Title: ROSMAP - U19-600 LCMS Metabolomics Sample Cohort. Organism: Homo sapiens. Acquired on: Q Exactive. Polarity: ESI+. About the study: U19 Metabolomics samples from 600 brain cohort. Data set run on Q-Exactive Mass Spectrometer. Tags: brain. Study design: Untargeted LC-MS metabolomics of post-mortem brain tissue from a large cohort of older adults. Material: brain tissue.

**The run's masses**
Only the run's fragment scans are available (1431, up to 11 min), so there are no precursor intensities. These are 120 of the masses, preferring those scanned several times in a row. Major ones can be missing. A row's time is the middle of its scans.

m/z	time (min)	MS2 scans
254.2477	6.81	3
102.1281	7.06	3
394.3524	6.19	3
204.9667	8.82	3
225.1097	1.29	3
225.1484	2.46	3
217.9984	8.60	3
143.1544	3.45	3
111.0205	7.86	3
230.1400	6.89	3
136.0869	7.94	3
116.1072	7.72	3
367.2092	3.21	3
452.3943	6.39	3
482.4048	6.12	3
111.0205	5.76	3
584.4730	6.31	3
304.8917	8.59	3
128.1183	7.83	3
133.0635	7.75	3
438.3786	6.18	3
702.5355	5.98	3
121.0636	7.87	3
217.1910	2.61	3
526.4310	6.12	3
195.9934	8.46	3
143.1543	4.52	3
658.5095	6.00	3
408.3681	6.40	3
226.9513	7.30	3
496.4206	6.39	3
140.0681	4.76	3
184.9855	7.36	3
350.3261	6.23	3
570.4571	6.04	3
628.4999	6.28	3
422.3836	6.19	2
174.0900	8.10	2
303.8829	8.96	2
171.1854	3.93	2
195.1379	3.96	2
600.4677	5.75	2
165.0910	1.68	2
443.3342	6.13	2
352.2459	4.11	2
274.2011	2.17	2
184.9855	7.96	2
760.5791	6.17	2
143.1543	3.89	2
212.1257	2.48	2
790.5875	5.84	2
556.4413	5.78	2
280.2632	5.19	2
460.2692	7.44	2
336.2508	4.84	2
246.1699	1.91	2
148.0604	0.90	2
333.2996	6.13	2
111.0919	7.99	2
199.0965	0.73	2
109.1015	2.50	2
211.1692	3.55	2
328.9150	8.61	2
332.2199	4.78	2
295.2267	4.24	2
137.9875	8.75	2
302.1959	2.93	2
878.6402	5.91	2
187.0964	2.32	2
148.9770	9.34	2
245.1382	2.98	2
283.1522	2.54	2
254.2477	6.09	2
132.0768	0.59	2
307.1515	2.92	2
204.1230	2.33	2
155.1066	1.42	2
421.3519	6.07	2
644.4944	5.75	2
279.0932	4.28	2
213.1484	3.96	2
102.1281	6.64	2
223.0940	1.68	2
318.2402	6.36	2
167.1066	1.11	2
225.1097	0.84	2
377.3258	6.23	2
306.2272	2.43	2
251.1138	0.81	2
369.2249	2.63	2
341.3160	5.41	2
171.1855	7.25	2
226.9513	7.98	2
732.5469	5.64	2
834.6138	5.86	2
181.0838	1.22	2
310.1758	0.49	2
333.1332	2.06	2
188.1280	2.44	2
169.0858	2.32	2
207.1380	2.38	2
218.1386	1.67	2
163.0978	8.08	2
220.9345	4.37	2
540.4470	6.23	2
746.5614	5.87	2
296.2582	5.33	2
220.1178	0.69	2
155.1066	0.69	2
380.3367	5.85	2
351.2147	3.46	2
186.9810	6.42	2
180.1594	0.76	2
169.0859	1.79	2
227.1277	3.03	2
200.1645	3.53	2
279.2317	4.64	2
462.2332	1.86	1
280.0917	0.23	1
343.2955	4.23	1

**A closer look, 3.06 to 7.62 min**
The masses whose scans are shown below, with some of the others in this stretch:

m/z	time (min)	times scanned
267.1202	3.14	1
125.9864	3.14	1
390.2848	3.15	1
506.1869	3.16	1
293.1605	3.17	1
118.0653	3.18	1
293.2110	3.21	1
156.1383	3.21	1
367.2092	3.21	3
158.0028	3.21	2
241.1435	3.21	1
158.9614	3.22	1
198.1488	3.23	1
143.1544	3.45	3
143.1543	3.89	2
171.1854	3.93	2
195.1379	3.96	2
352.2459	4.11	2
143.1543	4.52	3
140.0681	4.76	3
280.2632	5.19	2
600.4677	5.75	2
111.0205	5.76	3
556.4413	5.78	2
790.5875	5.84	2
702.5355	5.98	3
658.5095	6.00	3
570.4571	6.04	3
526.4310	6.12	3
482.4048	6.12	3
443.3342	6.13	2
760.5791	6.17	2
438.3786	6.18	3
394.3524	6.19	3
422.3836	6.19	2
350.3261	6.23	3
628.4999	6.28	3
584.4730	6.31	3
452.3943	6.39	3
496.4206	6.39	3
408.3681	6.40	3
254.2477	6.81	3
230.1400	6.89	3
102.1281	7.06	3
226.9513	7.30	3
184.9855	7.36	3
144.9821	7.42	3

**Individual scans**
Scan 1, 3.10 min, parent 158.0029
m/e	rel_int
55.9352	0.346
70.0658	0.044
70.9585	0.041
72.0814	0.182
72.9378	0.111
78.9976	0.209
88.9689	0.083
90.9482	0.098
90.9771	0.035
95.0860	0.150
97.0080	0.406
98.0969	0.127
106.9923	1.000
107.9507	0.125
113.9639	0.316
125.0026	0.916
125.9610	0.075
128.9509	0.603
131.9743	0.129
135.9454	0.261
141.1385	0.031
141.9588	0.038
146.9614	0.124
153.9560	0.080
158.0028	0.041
Probably not a sample metabolite as such: iron adduct ion, FeC5H10O2+. A better scan would help confirm this. Confidence 0.95.

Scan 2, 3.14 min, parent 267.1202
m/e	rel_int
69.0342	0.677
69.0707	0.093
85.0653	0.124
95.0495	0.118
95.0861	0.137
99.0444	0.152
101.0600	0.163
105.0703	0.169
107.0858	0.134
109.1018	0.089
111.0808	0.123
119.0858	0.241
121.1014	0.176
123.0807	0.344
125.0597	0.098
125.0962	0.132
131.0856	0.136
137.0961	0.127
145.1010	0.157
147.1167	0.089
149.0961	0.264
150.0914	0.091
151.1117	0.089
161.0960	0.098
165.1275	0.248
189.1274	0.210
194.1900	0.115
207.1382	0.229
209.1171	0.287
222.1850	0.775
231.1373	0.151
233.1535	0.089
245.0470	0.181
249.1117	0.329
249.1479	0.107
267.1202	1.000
Likely formula C12H20O5 ([M+Na]+, ion C12H20NaO5+). Confidence 0.74.
Peak formulas, by exact mass:
  267.1202 precursor
  209.1171 C12H17O3+
  165.1275 C11H17O+
  161.0960 C11H13O+
  151.1117 C10H15O+
  149.0961 C10H13O+
  147.1167 C11H15+
  145.1010 C11H13+
  137.0961 C9H13O+
  131.0856 C10H11+
  125.0962 C8H13O+
  125.0597 C7H9O2+
  123.0807 C8H11O+
  121.1014 C9H13+
  119.0858 C9H11+
  111.0808 C7H11O+
  109.1018 C8H13+
  107.0858 C8H11+
  105.0703 C8H9+
  101.0600 C5H9O2+
  99.0444 C5H7O2+
  95.0861 C7H11+
  95.0495 C6H7O+
  85.0653 C5H9O+
  69.0707 C5H9+
  69.0342 C4H5O+

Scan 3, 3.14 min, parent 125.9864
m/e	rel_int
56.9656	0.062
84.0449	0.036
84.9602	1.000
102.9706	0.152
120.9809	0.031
Probably not a sample metabolite as such: calcium adduct ion, CaC3H4NO2+. Confidence 0.65.

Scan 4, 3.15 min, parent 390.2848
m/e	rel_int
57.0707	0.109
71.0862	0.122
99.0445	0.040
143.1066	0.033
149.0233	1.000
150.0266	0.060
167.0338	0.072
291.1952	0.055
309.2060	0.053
The ion is C20H40NO6+. A better scan would help confirm this. Confidence 0.91.
Peak formulas, by exact mass:
  309.2060 C18H29O4+
  291.1952 C18H27O3+
  167.0338 C8H7O4+
  149.0233 C8H5O3+
  71.0862 C5H11+
  57.0707 C4H9+

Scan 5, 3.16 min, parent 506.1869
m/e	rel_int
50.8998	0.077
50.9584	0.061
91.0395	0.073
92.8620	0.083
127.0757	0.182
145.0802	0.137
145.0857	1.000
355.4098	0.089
Formula candidates: C21H32NO13+, score 0.53. If right, neutral C21H28O13, [M+NH4]+. Under C21H32NO13+: fragment formulas: 145.0857 C7H13O3+, 127.0757 C7H11O2+, 91.0395 C3H7O3+. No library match.

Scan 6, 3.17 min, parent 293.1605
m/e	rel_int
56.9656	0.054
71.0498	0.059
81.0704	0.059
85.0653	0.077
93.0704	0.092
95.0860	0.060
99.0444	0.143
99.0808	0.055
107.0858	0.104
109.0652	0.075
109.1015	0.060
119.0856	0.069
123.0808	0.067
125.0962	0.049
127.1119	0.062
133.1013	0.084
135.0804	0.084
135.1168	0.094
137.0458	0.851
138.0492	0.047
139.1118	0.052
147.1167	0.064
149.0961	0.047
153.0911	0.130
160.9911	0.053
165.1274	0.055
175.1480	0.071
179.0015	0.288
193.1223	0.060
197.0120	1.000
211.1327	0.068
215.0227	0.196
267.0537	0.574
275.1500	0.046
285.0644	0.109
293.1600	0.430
Tentative composition C14H21N4O3+. The call may need more than this one scan. Some main peaks are unassigned, so the spectrum may be mixed.

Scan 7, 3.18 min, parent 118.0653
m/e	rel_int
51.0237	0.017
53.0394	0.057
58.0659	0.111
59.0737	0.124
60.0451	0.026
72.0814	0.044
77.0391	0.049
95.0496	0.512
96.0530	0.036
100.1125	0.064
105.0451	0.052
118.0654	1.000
The ion is C8H8N+.

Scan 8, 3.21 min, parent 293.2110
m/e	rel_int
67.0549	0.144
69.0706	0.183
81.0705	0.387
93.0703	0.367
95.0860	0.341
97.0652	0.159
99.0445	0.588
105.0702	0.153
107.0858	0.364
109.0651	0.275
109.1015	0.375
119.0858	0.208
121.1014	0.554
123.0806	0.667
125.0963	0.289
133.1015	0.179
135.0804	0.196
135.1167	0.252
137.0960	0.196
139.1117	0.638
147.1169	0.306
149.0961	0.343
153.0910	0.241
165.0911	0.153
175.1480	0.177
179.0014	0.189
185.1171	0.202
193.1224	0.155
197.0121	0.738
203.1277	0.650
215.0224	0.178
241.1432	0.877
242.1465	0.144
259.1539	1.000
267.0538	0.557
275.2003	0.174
The ion is C18H29O3+. Confidence 1.00.
Peak formulas, by exact mass:
  275.2003 C18H27O2+ (H2O lost)
  193.1224 C12H17O2+
  185.1171 C10H17O3+
  175.1480 C13H19+
  165.0911 C10H13O2+
  153.0910 C9H13O2+
  149.0961 C10H13O+
  147.1169 C11H15+
  139.1117 C9H15O+
  137.0960 C9H13O+
  135.1167 C10H15+
  135.0804 C9H11O+
  133.1015 C10H13+
  125.0963 C8H13O+
  123.0806 C8H11O+
  121.1014 C9H13+
  119.0858 C9H11+
  109.1015 C8H13+
  109.0651 C7H9O+
  107.0858 C8H11+
  105.0702 C8H9+
  99.0445 C5H7O2+
  97.0652 C6H9O+
  95.0860 C7H11+
  93.0703 C7H9+
  81.0705 C6H9+
  69.0706 C5H9+
  67.0549 C5H7+

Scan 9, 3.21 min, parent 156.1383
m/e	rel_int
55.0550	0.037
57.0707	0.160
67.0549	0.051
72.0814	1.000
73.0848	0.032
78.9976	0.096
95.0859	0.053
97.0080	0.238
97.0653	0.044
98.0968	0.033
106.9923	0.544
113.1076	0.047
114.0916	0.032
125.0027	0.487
Likely formula C9H17NO ([M+H]+, ion C9H18NO+). Some main peaks are unassigned, so the spectrum may be mixed.

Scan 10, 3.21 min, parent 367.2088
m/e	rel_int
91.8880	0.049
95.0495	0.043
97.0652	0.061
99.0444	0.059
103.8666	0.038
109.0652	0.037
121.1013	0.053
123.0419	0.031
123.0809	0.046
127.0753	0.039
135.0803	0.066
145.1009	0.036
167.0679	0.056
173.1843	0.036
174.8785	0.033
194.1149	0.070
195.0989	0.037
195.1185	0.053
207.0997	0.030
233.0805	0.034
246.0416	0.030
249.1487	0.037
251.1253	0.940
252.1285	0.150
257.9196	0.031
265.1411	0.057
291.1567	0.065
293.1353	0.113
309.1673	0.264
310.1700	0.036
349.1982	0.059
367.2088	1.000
Likely formula C18H32O6 ([M+Na]+, ion C18H32NaO6+). Confidence 0.83.
Peak formulas, by exact mass:
  367.2088 precursor
  349.1982 C18H30NaO5+ (H2O lost)
  309.1673 C15H26NaO5+ (C3H6O lost)
  291.1567 C15H24NaO4+ (C3H8O2 lost)
  265.1411 C13H22NaO4+
  251.1253 C12H20NaO4+
  167.0679 C7H12NaO3+
  135.0803 C9H11O+
  127.0753 C7H11O2+
  123.0809 C8H11O+
  121.1013 C9H13+
  99.0444 C5H7O2+
  97.0652 C6H9O+
  95.0495 C6H7O+

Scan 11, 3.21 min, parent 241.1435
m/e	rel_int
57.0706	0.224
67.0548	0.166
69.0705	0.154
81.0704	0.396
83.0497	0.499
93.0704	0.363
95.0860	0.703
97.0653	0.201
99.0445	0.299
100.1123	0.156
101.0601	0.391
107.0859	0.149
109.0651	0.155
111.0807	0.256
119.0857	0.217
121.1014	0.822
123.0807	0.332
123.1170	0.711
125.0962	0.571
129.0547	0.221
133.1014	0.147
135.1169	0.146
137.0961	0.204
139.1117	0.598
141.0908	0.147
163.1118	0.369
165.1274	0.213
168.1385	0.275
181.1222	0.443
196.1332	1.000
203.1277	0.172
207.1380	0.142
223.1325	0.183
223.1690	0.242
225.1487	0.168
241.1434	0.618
Tentative composition C13H21O4+. Confidence 0.87.
Candidates for C13H20O4 [M+H]+, with the chance of each:
  0.04 bis(prop-2-enyl) heptanedioate, C=CCOC(=O)CCCCCC(=O)OCC=C
  0.03 C#CCOC(=O)CCCCCCCCC(=O)O (in silico)
  0.03 9-acetyloxynona-2,7-dienyl acetate, CC(=O)OCC=CCCCC=CCOC(C)=O
  0.90 none of these
Peak formulas, by exact mass:
  241.1434 precursor
  223.1325 C13H19O3+ (H2O lost)
  203.1277 C10H19O4+ (C3H2 lost)
  181.1222 C11H17O2+ (C2H4O2 lost)
  165.1274 C11H17O+ (C2H4O3 lost)
  163.1118 C11H15O+ (C2H6O3 lost)
  141.0908 C8H13O2+
  139.1117 C9H15O+
  137.0961 C9H13O+
  135.1169 C10H15+
  133.1014 C10H13+
  129.0547 C6H9O3+
  125.0962 C8H13O+
  123.1170 C9H15+
  123.0807 C8H11O+
  121.1014 C9H13+
  119.0857 C9H11+
  111.0807 C7H11O+
  109.0651 C7H9O+
  107.0859 C8H11+
  101.0601 C5H9O2+
  99.0445 C5H7O2+
  97.0653 C6H9O+
  95.0860 C7H11+
  93.0704 C7H9+
  83.0497 C5H7O+
  81.0704 C6H9+
  69.0705 C5H9+
  67.0548 C5H7+
  57.0706 C4H9+

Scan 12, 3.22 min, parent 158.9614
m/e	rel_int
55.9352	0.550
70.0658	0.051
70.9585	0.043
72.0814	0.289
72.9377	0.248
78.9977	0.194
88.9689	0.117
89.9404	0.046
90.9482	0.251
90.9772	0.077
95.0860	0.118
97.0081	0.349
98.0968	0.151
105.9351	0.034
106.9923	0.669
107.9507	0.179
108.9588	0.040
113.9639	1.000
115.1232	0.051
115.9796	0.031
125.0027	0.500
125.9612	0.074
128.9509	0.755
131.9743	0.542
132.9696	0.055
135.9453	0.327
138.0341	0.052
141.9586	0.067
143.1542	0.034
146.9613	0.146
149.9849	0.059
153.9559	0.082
Likely salt cluster ion. Confidence 0.80.

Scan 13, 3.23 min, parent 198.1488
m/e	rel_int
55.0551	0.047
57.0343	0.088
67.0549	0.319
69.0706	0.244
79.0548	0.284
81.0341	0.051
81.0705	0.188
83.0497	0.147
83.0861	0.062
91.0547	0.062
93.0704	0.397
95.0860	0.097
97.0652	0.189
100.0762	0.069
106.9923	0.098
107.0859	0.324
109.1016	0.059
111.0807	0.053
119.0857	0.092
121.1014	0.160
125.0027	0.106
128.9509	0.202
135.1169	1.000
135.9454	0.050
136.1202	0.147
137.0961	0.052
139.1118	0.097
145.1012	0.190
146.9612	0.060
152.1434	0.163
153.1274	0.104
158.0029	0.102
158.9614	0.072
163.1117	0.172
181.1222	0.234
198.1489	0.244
Tentative composition C11H20NO2+. Confidence 0.88.
Peak formulas, by exact mass:
  198.1489 precursor
  181.1222 C11H17O2+ (NH3 lost)
  163.1117 C11H15O+ (H2O + NH3 lost)
  153.1274 C10H17O+ (CH3NO lost)
  152.1434 C10H18N+ (CH2O2 lost)
  145.1012 C11H13+ (2 H2O + NH3 lost)
  139.1118 C9H15O+ (C2H5NO lost)
  137.0961 C9H13O+ (C2H7NO lost)
  135.1169 C10H15+ (CH5NO2 lost)
  121.1014 C9H13+ (C2H7NO2 lost)
  119.0857 C9H11+
  111.0807 C7H11O+ (C4H9NO lost)
  109.1016 C8H13+ (C3H7NO2 lost)
  107.0859 C8H11+ (C3H9NO2 lost)
  100.0762 C5H10NO+ (C6H10O lost)
  97.0652 C6H9O+
  95.0860 C7H11+
  93.0704 C7H9+
  91.0547 C7H7+
  83.0861 C6H11+
  83.0497 C5H7O+
  81.0705 C6H9+
  81.0341 C5H5O+
  79.0548 C6H7+
  69.0706 C5H9+
  67.0549 C5H7+
  57.0343 C3H5O+
  55.0551 C4H7+

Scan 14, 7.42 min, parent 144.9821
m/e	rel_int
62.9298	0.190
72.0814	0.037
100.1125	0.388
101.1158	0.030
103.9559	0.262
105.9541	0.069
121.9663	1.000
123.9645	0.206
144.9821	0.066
Likely inorganic or metal-containing ion. Confidence 0.80.

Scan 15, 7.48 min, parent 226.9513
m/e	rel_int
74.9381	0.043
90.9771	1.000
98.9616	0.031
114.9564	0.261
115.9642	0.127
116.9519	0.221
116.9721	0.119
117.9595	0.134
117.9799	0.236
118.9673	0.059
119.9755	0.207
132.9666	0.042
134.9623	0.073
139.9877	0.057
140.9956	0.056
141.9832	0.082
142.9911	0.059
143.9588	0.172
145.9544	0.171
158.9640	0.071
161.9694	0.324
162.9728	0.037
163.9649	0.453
Likely salt cluster ion. Confidence 0.80.

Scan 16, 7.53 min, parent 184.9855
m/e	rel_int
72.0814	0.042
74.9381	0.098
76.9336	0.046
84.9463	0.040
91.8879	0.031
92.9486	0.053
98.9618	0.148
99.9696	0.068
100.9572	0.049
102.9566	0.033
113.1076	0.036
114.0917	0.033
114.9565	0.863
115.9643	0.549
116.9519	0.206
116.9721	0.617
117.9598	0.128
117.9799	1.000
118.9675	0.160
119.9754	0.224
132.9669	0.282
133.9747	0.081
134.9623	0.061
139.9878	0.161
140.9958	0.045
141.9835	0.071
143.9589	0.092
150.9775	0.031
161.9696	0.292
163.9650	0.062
Likely inorganic or metal-containing ion. A better scan would help confirm this. Confidence 0.78.

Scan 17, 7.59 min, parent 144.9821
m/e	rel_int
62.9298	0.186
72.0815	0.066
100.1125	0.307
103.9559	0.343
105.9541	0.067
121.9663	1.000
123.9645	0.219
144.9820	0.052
Likely inorganic or metal-containing ion. Confidence 0.80.

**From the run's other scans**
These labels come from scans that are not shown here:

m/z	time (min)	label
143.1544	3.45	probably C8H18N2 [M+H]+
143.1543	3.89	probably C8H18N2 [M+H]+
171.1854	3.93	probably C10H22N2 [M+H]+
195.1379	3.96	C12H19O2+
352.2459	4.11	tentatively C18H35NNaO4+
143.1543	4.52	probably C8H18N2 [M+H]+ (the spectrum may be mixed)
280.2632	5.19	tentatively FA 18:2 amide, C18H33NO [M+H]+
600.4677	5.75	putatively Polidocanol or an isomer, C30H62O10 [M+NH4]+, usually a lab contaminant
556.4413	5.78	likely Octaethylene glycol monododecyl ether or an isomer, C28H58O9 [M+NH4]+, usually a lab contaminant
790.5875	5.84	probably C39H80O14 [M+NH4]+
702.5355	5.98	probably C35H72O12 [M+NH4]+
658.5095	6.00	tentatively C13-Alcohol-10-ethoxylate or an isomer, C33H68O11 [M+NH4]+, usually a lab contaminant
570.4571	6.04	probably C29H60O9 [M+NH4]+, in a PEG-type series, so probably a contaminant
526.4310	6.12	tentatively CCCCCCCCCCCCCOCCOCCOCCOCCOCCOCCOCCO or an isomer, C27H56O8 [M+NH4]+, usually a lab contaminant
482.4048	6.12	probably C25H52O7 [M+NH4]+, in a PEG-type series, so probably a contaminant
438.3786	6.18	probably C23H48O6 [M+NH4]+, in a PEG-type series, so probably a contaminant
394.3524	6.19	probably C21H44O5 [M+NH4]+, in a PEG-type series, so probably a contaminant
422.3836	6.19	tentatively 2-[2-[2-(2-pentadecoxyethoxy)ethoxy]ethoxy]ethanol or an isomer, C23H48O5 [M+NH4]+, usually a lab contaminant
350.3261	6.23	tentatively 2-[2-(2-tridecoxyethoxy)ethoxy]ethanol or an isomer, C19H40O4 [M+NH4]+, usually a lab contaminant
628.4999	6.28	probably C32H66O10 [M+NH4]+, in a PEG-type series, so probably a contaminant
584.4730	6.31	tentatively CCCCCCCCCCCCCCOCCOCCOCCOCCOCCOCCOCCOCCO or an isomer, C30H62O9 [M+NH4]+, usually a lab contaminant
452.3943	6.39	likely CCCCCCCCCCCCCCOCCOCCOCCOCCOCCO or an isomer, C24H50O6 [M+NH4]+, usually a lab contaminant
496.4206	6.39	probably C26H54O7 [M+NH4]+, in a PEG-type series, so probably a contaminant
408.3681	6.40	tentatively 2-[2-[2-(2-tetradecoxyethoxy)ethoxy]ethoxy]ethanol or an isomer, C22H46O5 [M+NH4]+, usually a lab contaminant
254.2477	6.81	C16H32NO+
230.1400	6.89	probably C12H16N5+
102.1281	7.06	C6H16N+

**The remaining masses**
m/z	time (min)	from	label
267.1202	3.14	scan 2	probably C12H20O5 [M+Na]+
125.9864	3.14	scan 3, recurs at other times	probably a calcium adduct ion (perhaps background, or a peak's tail)
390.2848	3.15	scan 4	probably C20H40NO6+
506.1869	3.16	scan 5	unknown
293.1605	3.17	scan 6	tentatively C14H21N4O3+ (the spectrum may be mixed)
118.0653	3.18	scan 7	probably C8H8N+
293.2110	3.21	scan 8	C18H29O3+
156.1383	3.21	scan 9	probably C9H17NO [M+H]+ (the spectrum may be mixed)
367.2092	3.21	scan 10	probably C18H32O6 [M+Na]+
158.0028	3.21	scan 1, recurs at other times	probably an iron adduct ion (perhaps background, or a peak's tail)
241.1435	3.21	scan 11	tentatively C13H21O4+
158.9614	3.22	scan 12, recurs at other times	probably a salt cluster ion (perhaps background, or a peak's tail)
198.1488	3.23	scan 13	tentatively C11H20NO2+
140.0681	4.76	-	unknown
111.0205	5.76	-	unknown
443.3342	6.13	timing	probably [M+Na]+ of the molecule that gives 438.3786 (C23H48O6), in a PEG-type series, so probably a contaminant
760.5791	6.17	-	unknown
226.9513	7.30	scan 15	probably a salt cluster ion
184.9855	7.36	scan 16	probably an inorganic or metal-containing ion
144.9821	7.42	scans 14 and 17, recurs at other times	probably an inorganic or metal-containing ion (perhaps background, or a peak's tail)

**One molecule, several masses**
- At 6.18 min, 2 masses probably come from one molecule, C23H48O6, in a PEG-type series, so probably a contaminant: 438.3786 [M+NH4]+ and 443.3342 [M+Na]+.